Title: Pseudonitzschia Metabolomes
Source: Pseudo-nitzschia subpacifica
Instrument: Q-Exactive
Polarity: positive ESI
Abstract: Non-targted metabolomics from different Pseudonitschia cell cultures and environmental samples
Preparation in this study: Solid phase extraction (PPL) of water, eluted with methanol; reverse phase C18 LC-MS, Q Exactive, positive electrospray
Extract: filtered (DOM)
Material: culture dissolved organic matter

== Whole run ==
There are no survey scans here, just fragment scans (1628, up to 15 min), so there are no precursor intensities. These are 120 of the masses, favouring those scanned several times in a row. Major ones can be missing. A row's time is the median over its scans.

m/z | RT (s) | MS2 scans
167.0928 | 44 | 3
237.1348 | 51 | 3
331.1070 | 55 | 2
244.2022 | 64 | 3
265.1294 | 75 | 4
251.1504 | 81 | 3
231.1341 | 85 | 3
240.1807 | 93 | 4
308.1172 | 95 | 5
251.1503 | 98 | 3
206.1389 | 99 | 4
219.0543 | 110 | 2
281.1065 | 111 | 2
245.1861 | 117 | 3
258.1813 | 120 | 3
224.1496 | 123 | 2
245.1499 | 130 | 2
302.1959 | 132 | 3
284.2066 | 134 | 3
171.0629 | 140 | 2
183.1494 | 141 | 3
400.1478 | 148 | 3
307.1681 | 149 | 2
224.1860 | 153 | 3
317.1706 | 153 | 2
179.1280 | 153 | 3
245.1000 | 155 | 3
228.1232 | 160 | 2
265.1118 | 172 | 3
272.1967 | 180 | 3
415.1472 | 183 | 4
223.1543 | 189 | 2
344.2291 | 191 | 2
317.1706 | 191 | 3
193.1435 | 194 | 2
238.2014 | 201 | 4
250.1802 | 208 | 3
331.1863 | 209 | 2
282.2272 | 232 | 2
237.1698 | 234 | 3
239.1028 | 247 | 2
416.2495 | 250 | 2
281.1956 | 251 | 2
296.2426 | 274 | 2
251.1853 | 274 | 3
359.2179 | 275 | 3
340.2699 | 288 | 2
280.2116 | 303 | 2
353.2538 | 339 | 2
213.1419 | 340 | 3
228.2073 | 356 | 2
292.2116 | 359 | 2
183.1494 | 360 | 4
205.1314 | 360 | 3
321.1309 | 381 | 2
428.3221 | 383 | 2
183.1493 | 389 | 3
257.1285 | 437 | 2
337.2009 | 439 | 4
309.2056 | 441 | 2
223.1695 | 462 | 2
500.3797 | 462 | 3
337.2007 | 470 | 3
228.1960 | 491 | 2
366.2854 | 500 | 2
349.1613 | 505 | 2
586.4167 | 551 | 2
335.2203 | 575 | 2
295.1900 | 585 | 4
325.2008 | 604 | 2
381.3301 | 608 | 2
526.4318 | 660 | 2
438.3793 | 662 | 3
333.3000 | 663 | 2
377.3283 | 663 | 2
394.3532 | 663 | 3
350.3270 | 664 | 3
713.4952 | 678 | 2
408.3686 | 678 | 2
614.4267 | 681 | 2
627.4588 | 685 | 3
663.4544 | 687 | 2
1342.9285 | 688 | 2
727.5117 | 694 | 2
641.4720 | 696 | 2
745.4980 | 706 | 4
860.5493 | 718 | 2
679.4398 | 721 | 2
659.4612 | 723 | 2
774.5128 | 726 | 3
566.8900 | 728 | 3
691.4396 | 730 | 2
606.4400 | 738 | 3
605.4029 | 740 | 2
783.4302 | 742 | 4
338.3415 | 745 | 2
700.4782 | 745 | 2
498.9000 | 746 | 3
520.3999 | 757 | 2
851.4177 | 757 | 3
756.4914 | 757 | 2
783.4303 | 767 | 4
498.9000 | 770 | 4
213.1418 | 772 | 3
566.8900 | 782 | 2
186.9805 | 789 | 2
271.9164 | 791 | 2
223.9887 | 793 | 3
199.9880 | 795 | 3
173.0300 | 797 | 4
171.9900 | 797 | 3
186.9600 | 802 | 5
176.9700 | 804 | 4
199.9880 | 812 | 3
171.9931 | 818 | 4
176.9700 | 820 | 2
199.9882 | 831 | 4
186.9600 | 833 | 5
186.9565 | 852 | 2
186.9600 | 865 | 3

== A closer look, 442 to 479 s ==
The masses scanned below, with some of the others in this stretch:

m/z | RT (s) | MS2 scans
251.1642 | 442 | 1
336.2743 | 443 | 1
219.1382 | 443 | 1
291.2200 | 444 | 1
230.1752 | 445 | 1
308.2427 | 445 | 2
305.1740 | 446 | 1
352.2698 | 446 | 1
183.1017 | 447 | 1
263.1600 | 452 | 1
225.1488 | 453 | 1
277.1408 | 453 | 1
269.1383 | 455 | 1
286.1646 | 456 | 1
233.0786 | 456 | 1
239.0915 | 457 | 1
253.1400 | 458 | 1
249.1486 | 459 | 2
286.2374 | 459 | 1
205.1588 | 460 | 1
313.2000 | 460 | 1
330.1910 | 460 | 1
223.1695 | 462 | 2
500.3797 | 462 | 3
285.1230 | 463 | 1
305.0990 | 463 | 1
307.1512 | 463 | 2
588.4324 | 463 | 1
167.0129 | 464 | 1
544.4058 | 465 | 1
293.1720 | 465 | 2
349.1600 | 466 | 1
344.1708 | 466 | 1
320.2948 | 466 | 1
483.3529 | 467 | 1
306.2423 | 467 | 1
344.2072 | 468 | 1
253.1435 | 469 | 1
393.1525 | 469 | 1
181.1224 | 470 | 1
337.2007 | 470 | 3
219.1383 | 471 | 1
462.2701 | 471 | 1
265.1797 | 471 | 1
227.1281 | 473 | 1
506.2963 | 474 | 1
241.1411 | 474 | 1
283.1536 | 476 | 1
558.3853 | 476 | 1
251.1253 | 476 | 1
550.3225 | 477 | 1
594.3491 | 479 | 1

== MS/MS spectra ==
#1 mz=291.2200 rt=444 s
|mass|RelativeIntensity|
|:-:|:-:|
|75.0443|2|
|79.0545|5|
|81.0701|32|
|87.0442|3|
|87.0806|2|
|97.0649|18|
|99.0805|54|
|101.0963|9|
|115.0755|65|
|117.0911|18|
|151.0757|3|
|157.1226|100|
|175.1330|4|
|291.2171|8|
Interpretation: By mass alone: 101.0963 C6H13O+, 99.0805 C6H11O+, 81.0701 C6H9+.

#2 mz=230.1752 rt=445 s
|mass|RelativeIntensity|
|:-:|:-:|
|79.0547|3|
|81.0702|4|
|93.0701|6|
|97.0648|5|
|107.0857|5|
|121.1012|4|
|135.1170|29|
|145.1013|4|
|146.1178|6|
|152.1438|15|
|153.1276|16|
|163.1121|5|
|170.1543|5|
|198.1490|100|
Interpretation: Ion C12H24NO3+, likely [M+H]+ of C12H23NO3; structure open. Estimated probability 1.00. Class: Fatty Acyls.
Fragment ions:
m/z 81.0702 C6H9+
m/z 93.0701 C7H9+
m/z 97.0648 C6H9O+
m/z 107.0857 C8H11+
m/z 135.1170 C10H15+
m/z 146.1178 C7H16NO2+ (C5H8O lost)
m/z 152.1438 C10H18N+ (C2H6O3 lost)
m/z 153.1276 C10H17O+ (C2H7NO2 lost)
m/z 163.1121 C11H15O+
m/z 170.1543 C10H20NO+ (C2H4O2 lost)
m/z 198.1490 C11H20NO2+ (CH4O lost)

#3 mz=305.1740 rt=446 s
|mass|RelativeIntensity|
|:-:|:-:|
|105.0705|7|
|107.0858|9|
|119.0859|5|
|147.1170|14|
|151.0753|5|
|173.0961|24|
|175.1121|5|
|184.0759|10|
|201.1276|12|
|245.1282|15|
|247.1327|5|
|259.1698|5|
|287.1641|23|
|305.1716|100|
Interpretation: Neutral losses: H2O to 287.1641, CH2O2 to 259.1698. By mass alone: 147.1170 C11H15+, 119.0859 C9H11+, 107.0858 C8H11+, 105.0705 C8H9+.

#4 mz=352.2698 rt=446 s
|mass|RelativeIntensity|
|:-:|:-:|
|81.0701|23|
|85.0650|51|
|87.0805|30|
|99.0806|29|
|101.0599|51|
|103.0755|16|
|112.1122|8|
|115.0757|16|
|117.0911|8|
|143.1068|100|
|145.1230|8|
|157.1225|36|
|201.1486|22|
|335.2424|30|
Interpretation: Composition C17H38NO6+; not identified further. Estimated probability 0.99. Class: Organooxygen compounds.
Fragment ions:
m/z 81.0701 C6H9+
m/z 85.0650 C5H9O+
m/z 87.0805 C5H11O+
m/z 99.0806 C6H11O+
m/z 101.0599 C5H9O2+
m/z 103.0755 C5H11O2+
m/z 115.0757 C6H11O2+
m/z 117.0911 C6H13O2+
m/z 143.1068 C8H15O2+
m/z 145.1230 C8H17O2+
m/z 157.1225 C9H17O2+
m/z 335.2424 C17H35O6+ (NH3 lost)

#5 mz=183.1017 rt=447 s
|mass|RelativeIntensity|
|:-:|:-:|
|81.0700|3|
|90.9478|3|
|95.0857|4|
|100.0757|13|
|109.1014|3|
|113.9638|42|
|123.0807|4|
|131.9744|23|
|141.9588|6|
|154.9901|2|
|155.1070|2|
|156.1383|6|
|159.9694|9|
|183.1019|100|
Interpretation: Composition C10H15O3+; not identified further. This scan alone may not settle the call.

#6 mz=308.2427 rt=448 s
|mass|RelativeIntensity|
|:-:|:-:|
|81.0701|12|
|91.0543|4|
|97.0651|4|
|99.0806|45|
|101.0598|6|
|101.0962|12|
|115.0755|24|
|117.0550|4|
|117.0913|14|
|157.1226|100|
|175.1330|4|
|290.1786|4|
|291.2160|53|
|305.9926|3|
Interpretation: Ion C15H34NO5+, likely [M+NH4]+ of C15H30O5; structure open. Estimated probability 0.92.
Fragment ions:
m/z 81.0701 C6H9+
m/z 91.0543 C7H7+
m/z 97.0651 C6H9O+
m/z 99.0806 C6H11O+
m/z 101.0598 C5H9O2+
m/z 101.0962 C6H13O+
m/z 115.0755 C6H11O2+
m/z 117.0913 C6H13O2+
m/z 157.1226 C9H17O2+
m/z 175.1330 C9H19O3+
m/z 291.2160 C15H31O5+ (NH3 lost)

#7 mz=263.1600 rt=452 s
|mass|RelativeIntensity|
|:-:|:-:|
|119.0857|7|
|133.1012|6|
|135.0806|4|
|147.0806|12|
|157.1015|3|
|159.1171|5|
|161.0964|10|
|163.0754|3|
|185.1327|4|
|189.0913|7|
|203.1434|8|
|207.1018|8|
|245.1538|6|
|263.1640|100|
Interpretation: Unassigned.

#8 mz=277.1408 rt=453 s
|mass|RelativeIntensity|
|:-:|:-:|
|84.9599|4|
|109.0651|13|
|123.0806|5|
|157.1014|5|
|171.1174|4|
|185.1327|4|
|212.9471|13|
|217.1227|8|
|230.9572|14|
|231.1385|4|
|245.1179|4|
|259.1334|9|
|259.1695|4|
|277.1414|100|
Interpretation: Composition C14H22NaO4+; not identified further. Another ion of the same compound would help confirm this. Estimated probability 0.92.
Fragment ions:
m/z 109.0651 C7H9O+
m/z 123.0806 C8H11O+
m/z 157.1014 C12H13+
m/z 171.1174 C13H15+
m/z 185.1327 C14H17+
m/z 217.1227 C14H17O2+
m/z 277.1414 C14H22NaO4+ (precursor)

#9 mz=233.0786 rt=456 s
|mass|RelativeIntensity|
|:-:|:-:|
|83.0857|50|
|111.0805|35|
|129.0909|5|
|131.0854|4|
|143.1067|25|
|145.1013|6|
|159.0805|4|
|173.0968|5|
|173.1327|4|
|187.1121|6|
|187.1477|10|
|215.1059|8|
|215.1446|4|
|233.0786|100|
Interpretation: Ion C11H14NaO4+, likely [M+Na]+ of C11H14O4; structure open. This scan alone may not settle the call. Estimated probability 0.70.
Fragment ions:
m/z 83.0857 C6H11+
m/z 111.0805 C7H11O+
m/z 129.0909 C7H13O2+
m/z 131.0854 C10H11+
m/z 159.0805 C11H11O+
m/z 233.0786 C11H14NaO4+ (precursor)

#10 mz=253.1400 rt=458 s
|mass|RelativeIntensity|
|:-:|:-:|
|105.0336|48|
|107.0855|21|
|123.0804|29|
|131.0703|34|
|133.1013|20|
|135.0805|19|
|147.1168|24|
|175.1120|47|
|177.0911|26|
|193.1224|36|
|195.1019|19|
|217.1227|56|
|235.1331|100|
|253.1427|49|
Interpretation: By mass alone: 131.0703 C6H11O3+.

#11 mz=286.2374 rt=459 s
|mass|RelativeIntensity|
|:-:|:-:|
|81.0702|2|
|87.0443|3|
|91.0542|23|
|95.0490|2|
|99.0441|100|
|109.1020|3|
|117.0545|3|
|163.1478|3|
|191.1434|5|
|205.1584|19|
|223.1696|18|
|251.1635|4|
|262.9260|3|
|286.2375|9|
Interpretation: Ion formula probably C16H32NO3+. This scan alone may not settle the call. Estimated probability 0.68.
Fragment ions:
m/z 91.0542 C7H7+
m/z 99.0441 C5H7O2+
m/z 191.1434 C13H19O+
m/z 205.1584 C14H21O+
m/z 223.1696 C14H23O2+
m/z 286.2375 C16H32NO3+ (precursor)

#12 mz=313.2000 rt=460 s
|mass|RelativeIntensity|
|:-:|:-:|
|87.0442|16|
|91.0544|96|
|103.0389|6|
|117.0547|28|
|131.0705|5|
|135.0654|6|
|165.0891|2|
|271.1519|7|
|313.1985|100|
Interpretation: By mass alone: 135.0654 C5H11O4+, 131.0705 C6H11O3+, 117.0547 C5H9O3+, 103.0389 C4H7O3+, 91.0544 C7H7+, 87.0442 C4H7O2+. Often a marker: 91.0544 (benzyl or tropylium); isomers are possible.

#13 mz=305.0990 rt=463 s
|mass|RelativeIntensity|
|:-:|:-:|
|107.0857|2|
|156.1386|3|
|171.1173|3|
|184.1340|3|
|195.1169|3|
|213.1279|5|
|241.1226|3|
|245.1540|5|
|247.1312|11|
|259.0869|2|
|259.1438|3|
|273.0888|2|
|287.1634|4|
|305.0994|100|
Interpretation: By mass alone: 107.0857 C8H11+.

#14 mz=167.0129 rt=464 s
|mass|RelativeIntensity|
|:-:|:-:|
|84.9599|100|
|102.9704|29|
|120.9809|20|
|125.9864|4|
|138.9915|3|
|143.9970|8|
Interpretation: Reads as inorganic or metal-containing ion. Estimated probability 0.80.

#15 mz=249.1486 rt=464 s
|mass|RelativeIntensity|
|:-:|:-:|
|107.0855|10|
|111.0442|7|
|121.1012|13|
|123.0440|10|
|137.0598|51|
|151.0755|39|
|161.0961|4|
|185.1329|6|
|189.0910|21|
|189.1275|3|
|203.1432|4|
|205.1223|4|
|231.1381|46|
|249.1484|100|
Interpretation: Ion C15H21O3+, likely [M+H]+ of C15H20O3; structure open. Estimated probability 0.97.
Fragment ions:
m/z 107.0855 C8H11+
m/z 111.0442 C6H7O2+
m/z 121.1012 C9H13+
m/z 123.0440 C7H7O2+
m/z 137.0598 C8H9O2+
m/z 151.0755 C9H11O2+ (C6H10O lost)
m/z 161.0961 C11H13O+ (C4H8O2 lost)
m/z 185.1329 C14H17+ (CH2O2 + H2O lost)
m/z 189.0910 C12H13O2+ (C3H8O lost)
m/z 189.1275 C13H17O+ (C2H4O2 lost)
m/z 203.1432 C14H19O+ (CH2O2 lost)
m/z 205.1223 C13H17O2+ (C2H4O lost)
m/z 231.1381 C15H19O2+ (H2O lost)
m/z 249.1484 C15H21O3+ (precursor)

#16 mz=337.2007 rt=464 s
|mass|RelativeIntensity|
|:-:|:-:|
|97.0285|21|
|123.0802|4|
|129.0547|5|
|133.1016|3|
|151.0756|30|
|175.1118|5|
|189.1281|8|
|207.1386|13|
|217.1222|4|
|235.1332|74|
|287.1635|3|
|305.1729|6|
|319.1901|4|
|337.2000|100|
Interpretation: Ion C19H29O5+, likely [M+H]+ of C19H28O5; structure open. Estimated probability 0.82.
Fragment ions:
m/z 97.0285 C5H5O2+
m/z 123.0802 C8H11O+
m/z 129.0547 C6H9O3+
m/z 151.0756 C9H11O2+
m/z 175.1118 C12H15O+
m/z 189.1281 C13H17O+
m/z 207.1386 C13H19O2+
m/z 217.1222 C14H17O2+
m/z 235.1332 C14H19O3+
m/z 319.1901 C19H27O4+ (H2O lost)
m/z 337.2000 C19H29O5+ (precursor)

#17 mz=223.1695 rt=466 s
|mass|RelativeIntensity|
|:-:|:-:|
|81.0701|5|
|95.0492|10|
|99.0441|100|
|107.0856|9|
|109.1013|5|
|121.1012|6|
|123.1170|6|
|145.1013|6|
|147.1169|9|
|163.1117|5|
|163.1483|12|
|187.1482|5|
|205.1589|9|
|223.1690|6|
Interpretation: Composition C14H23O2+; not identified further. Estimated probability 1.00.
Fragment ions:
m/z 81.0701 C6H9+
m/z 95.0492 C6H7O+
m/z 99.0441 C5H7O2+
m/z 107.0856 C8H11+
m/z 109.1013 C8H13+
m/z 121.1012 C9H13+
m/z 123.1170 C9H15+
m/z 145.1013 C11H13+
m/z 147.1169 C11H15+ (C3H8O2 lost)
m/z 163.1117 C11H15O+ (C3H8O lost)
m/z 163.1483 C12H19+ (C2H4O2 lost)
m/z 187.1482 C14H19+ (2 H2O lost)
m/z 205.1589 C14H21O+ (H2O lost)
m/z 223.1690 C14H23O2+ (precursor)

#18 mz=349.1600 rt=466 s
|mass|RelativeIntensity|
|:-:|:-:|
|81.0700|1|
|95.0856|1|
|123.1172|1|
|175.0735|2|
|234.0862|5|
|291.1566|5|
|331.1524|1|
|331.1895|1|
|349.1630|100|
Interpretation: Ion formula probably C17H26NaO6+. Estimated probability 0.72.
Fragment ions:
m/z 81.0700 C6H9+
m/z 95.0856 C7H11+
m/z 123.1172 C9H15+
m/z 175.0735 C9H12NaO2+
m/z 234.0862 C11H15NaO4+•
m/z 291.1566 C15H24NaO4+ (C2H2O2 lost)
m/z 331.1524 C17H24NaO5+ (H2O lost)
m/z 349.1630 C17H26NaO6+ (precursor)

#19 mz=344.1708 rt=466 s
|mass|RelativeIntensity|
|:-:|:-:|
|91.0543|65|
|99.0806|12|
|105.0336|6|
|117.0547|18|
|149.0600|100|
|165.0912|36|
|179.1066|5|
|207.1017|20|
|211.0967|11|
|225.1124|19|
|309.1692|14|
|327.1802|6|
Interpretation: Ion formula probably C16H26NO7+. Estimated probability 0.81.
Fragment ions:
m/z 91.0543 C7H7+
m/z 99.0806 C6H11O+
m/z 105.0336 C7H5O+
m/z 117.0547 C5H9O3+
m/z 149.0600 C9H9O2+
m/z 165.0912 C10H13O2+
m/z 179.1066 C11H15O2+
m/z 207.1017 C12H15O3+
m/z 211.0967 C11H15O4+
m/z 225.1124 C12H17O4+

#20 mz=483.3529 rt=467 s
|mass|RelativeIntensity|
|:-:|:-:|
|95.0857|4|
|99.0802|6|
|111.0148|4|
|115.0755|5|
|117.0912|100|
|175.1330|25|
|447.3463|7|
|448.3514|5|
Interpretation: [M+H]+ of C24H50O9; best candidate, uncertain: PPG (8), CC(O)COC(C)COC(C)COC(C)COC(C)COC(C)COC(C)COC(C)CO. Estimated probability 0.61. Class: Organooxygen compounds.
Chance of each structure for C24H50O9 [M+H]+:
PPG (8), CC(O)COC(C)COC(C)COC(C)COC(C)COC(C)COC(C)COC(C)CO: 0.61
CC(O)COC(C)COC(C)COC(C)COCC(C)OCC(C)OCC(C)OCC(C)O: 0.06
OCCCOCCCOCCCOCCCOCCCOCCCOCCCOCCCO: 0.06
not listed: 0.27
Fragment ions:
m/z 99.0802 C6H11O+
m/z 115.0755 C6H11O2+
m/z 117.0912 C6H13O2+
m/z 175.1330 C9H19O3+

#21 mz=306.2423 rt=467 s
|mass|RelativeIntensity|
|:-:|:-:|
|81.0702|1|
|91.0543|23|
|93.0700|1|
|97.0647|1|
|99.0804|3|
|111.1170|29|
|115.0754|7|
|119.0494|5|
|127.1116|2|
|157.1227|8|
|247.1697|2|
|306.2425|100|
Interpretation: Ion formula probably C19H32NO2+. Estimated probability 0.61.
Fragment ions:
m/z 91.0543 C7H7+
m/z 97.0647 C6H9O+
m/z 99.0804 C6H11O+
m/z 111.1170 C8H15+
m/z 115.0754 C6H11O2+
m/z 119.0494 C8H7O+
m/z 127.1116 C8H15O+
m/z 157.1227 C9H17O2+
m/z 247.1697 C16H23O2+ (C3H9N lost)
m/z 306.2425 C19H32NO2+ (precursor)

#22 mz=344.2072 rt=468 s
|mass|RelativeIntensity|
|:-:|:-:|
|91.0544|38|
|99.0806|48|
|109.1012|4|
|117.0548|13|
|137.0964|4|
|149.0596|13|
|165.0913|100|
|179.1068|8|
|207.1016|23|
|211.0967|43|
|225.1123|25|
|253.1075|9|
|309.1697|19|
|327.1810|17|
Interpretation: Ion C17H30NO6+, likely [M+NH4]+ of C17H26O6; structure open. Estimated probability 0.95.
Fragment ions:
m/z 91.0544 C7H7+
m/z 99.0806 C6H11O+
m/z 109.1012 C8H13+
m/z 117.0548 C5H9O3+
m/z 137.0964 C9H13O+
m/z 149.0596 C9H9O2+
m/z 165.0913 C10H13O2+
m/z 179.1068 C11H15O2+
m/z 211.0967 C11H15O4+
m/z 225.1123 C12H17O4+
m/z 309.1697 C17H25O5+ (H2O + NH3 lost)
m/z 327.1810 C17H27O6+ (NH3 lost)

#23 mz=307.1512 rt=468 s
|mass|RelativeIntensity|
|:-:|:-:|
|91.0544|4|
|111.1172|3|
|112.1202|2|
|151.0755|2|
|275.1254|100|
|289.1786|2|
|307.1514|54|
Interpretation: Ion C15H24NaO5+, likely [M+Na]+ of C15H24O5; structure open. This scan alone may not settle the call. Estimated probability 0.74.
Fragment ions:
m/z 275.1254 C14H20NaO4+ (CH4O lost)
m/z 307.1514 C15H24NaO5+ (precursor)

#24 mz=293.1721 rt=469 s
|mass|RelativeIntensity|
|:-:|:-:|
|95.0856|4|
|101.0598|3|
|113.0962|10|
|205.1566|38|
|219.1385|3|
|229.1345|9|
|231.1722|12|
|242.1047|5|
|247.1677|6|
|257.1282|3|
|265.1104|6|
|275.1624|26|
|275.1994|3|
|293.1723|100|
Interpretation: Ion C15H26NaO4+, likely [M+Na]+ of C15H26O4; structure open. This scan alone may not settle the call. Estimated probability 0.75.
Fragment ions:
m/z 95.0856 C7H11+
m/z 101.0598 C5H9O2+
m/z 113.0962 C7H13O+
m/z 205.1566 C12H22NaO+ (C3H4O3 lost)
m/z 219.1385 C14H19O2+
m/z 231.1722 C14H24NaO+ (CH2O3 lost)
m/z 247.1677 C14H24NaO2+ (CH2O2 lost)
m/z 275.1624 C15H24NaO3+ (H2O lost)
m/z 293.1723 C15H26NaO4+ (precursor)

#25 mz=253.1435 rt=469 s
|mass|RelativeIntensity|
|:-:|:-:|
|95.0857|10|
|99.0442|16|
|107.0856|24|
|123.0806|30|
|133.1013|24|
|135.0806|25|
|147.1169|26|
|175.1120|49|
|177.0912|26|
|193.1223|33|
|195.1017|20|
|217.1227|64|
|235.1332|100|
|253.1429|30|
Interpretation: Level 3: related to the [M+H-H2O]+ ion of artemisinin, CC1CCC2C(C)C(=O)OC3OC4(C)CCC1C32OO4, with -C (-12.0000 Da). (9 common, 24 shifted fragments) Ion formula C14H21O4+. The formula is firmer than the structure.
Fragment ions:
m/z 95.0857 C7H11+
m/z 99.0442 C5H7O2+
m/z 107.0856 C8H11+
m/z 123.0806 C8H11O+
m/z 133.1013 C10H13+
m/z 135.0806 C9H11O+
m/z 147.1169 C11H15+
m/z 175.1120 C12H15O+ (C2H6O3 lost)
m/z 177.0912 C11H13O2+ (C3H8O2 lost)
m/z 193.1223 C12H17O2+ (C2H4O2 lost)
m/z 195.1017 C11H15O3+ (C3H6O lost)
m/z 217.1227 C14H17O2+ (2 H2O lost)
m/z 235.1332 C14H19O3+ (H2O lost)
m/z 253.1429 C14H21O4+ (precursor)

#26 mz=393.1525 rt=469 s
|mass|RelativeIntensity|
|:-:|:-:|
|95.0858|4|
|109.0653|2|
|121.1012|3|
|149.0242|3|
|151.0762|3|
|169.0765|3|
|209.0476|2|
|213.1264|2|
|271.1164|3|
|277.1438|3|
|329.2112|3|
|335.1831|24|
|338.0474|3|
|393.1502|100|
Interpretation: By mass alone: 169.0765 C11H9N2+, 121.1012 C9H13+, 109.0653 C7H9O+, 95.0858 C7H11+.

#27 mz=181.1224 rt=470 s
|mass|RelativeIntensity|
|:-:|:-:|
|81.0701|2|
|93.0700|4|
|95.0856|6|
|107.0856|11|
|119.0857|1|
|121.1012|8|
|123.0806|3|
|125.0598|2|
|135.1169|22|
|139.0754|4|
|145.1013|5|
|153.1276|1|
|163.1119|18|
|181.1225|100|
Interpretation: Neutral formula C11H16O2 ([M+H]+); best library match Dihydroactinidiolide, SMILES C1CCC(C)(C)C2=CC(=O)OC12C. Class: Organoheterocyclic compounds > Benzofurans.
Fragment ions:
m/z 81.0701 C6H9+
m/z 93.0700 C7H9+ (C4H8O2 lost)
m/z 95.0856 C7H11+ (C4H6O2 lost)
m/z 107.0856 C8H11+ (C3H6O2 lost)
m/z 119.0857 C9H11+ (C2H6O2 lost)
m/z 121.1012 C9H13+ (C2H4O2 lost)
m/z 123.0806 C8H11O+ (C3H6O lost)
m/z 125.0598 C7H9O2+ (C4H8 lost)
m/z 135.1169 C10H15+ (CH2O2 lost)
m/z 139.0754 C8H11O2+ (C3H6 lost)
m/z 145.1013 C11H13+ (2 H2O lost)
m/z 153.1276 C10H17O+ (CO lost)
m/z 163.1119 C11H15O+ (H2O lost)
m/z 181.1225 C11H17O2+ (precursor)

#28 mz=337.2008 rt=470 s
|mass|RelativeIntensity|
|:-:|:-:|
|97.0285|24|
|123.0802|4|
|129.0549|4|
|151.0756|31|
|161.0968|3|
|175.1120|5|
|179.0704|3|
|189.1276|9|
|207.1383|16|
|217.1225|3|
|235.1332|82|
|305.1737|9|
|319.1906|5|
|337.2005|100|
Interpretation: Ion C19H29O5+, likely [M+H]+ of C19H28O5; structure open. Estimated probability 0.83.
Fragment ions:
m/z 97.0285 C5H5O2+
m/z 123.0802 C8H11O+
m/z 129.0549 C6H9O3+
m/z 151.0756 C9H11O2+
m/z 161.0968 C11H13O+
m/z 175.1120 C12H15O+
m/z 189.1276 C13H17O+
m/z 207.1383 C13H19O2+
m/z 235.1332 C14H19O3+
m/z 319.1906 C19H27O4+ (H2O lost)
m/z 337.2005 C19H29O5+ (precursor)

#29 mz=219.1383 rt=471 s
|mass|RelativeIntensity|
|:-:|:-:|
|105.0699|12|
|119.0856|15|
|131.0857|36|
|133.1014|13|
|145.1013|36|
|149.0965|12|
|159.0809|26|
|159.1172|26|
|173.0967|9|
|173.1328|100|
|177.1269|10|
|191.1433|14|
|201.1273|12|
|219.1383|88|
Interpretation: Composition C14H19O2+; not identified further. Estimated probability 1.00.
Fragment ions:
m/z 105.0699 C8H9+
m/z 119.0856 C9H11+
m/z 131.0857 C10H11+ (C4H8O2 lost)
m/z 133.1014 C10H13+ (C4H6O2 lost)
m/z 145.1013 C11H13+ (C3H6O2 lost)
m/z 149.0965 C10H13O+ (C4H6O lost)
m/z 159.0809 C11H11O+ (C3H8O lost)
m/z 159.1172 C12H15+ (C2H4O2 lost)
m/z 173.0967 C12H13O+ (C2H6O lost)
m/z 173.1328 C13H17+ (CH2O2 lost)
m/z 177.1269 C12H17O+ (C2H2O lost)
m/z 191.1433 C13H19O+ (CO lost)
m/z 201.1273 C14H17O+ (H2O lost)
m/z 219.1383 C14H19O2+ (precursor)

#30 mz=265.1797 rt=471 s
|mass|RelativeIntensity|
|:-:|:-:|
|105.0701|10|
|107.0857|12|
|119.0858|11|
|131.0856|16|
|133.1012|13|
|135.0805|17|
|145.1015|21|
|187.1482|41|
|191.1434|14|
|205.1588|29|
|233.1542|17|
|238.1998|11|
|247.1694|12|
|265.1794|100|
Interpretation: Ion C16H25O3+, likely [M+H]+ of C16H24O3; structure open. Estimated probability 0.85.
Fragment ions:
m/z 105.0701 C8H9+
m/z 107.0857 C8H11+
m/z 119.0858 C9H11+
m/z 131.0856 C10H11+
m/z 133.1012 C10H13+
m/z 135.0805 C9H11O+
m/z 145.1015 C11H13+
m/z 187.1482 C14H19+ (C2H6O3 lost)
m/z 191.1434 C13H19O+ (C3H6O2 lost)
m/z 205.1588 C14H21O+ (C2H4O2 lost)
m/z 233.1542 C15H21O2+ (CH4O lost)
m/z 247.1694 C16H23O2+ (H2O lost)
m/z 265.1794 C16H25O3+ (precursor)

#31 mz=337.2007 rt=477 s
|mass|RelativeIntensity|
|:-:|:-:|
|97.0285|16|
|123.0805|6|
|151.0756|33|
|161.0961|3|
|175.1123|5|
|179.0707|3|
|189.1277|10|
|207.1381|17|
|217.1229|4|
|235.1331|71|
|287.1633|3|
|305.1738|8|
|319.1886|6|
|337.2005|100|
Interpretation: Ion C19H29O5+, likely [M+H]+ of C19H28O5; structure open. Estimated probability 0.82.
Fragment ions:
m/z 97.0285 C5H5O2+
m/z 123.0805 C8H11O+
m/z 151.0756 C9H11O2+
m/z 161.0961 C11H13O+
m/z 175.1123 C12H15O+
m/z 189.1277 C13H17O+
m/z 207.1381 C13H19O2+
m/z 217.1229 C14H17O2+
m/z 235.1331 C14H19O3+
m/z 337.2005 C19H29O5+ (precursor)

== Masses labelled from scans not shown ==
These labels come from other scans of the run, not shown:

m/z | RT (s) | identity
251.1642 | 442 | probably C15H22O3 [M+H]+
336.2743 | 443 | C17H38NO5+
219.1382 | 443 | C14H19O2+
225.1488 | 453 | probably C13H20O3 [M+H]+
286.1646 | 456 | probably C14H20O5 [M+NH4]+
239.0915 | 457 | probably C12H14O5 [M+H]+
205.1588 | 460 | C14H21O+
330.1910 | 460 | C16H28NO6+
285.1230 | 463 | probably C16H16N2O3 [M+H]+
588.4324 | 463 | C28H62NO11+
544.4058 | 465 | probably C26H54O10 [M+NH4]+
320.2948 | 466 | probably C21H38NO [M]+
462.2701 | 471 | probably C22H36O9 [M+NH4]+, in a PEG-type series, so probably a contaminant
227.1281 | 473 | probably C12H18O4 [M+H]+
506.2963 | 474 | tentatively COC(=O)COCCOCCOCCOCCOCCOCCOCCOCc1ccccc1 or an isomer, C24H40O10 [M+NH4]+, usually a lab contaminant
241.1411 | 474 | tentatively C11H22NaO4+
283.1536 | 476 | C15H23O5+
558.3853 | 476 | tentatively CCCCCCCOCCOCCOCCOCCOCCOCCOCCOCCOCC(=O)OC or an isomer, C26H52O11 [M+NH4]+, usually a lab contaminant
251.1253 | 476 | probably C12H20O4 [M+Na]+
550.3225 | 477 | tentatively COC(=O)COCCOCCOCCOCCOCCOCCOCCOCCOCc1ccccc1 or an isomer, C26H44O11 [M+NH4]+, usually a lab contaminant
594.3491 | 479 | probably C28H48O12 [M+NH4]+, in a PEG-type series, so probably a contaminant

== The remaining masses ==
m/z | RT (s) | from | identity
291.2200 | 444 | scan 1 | unlabelled
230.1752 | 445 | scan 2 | probably C12H23NO3 [M+H]+
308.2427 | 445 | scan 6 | probably C15H30O5 [M+NH4]+
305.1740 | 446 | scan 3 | unlabelled
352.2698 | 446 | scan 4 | C17H38NO6+
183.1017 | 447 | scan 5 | probably C10H15O3+
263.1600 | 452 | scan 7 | unlabelled
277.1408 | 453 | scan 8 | probably C14H22NaO4+
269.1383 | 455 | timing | probably [M+H]+ of the molecule that gives 286.1646 (C14H20O5)
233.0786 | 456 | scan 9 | probably C11H14O4 [M+Na]+
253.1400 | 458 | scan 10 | unlabelled
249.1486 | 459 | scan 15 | probably C15H20O3 [M+H]+
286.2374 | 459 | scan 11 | tentatively C16H32NO3+
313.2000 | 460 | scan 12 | unlabelled
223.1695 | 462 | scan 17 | C14H23O2+
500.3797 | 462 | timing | probably [M+NH4]+ of the molecule that gives 483.3529 (tentatively PPG (8)), usually a lab contaminant
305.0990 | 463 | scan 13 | unlabelled
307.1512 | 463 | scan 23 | probably C15H24O5 [M+Na]+
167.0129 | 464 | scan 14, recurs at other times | probably an inorganic or metal-containing ion (perhaps background, or a peak's tail)
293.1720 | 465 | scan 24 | probably C15H26O4 [M+Na]+
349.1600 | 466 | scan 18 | tentatively C17H26NaO6+
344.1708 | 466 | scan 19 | tentatively C16H26NO7+
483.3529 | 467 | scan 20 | tentatively PPG (8), C24H50O9 [M+H]+, usually a lab contaminant
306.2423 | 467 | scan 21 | tentatively C19H32NO2+
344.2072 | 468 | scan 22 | probably C17H26O6 [M+NH4]+
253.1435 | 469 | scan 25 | C14H21O4+
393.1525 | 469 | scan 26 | unlabelled
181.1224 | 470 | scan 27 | putatively Dihydroactinidiolide, C11H16O2 [M+H]+
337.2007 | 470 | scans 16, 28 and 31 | probably C19H28O5 [M+H]+
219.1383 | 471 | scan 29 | C14H19O2+
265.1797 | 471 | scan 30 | probably C16H24O3 [M+H]+

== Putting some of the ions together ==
- At 456 s, 2 masses probably come from one molecule, C14H20O5: 286.1646 [M+NH4]+ and 269.1383 [M+H]+.
- At 467 s, 2 masses probably come from one molecule, tentatively PPG (8) (C24H50O9), usually a lab contaminant: 483.3529 [M+H]+ and 500.3797 [M+NH4]+.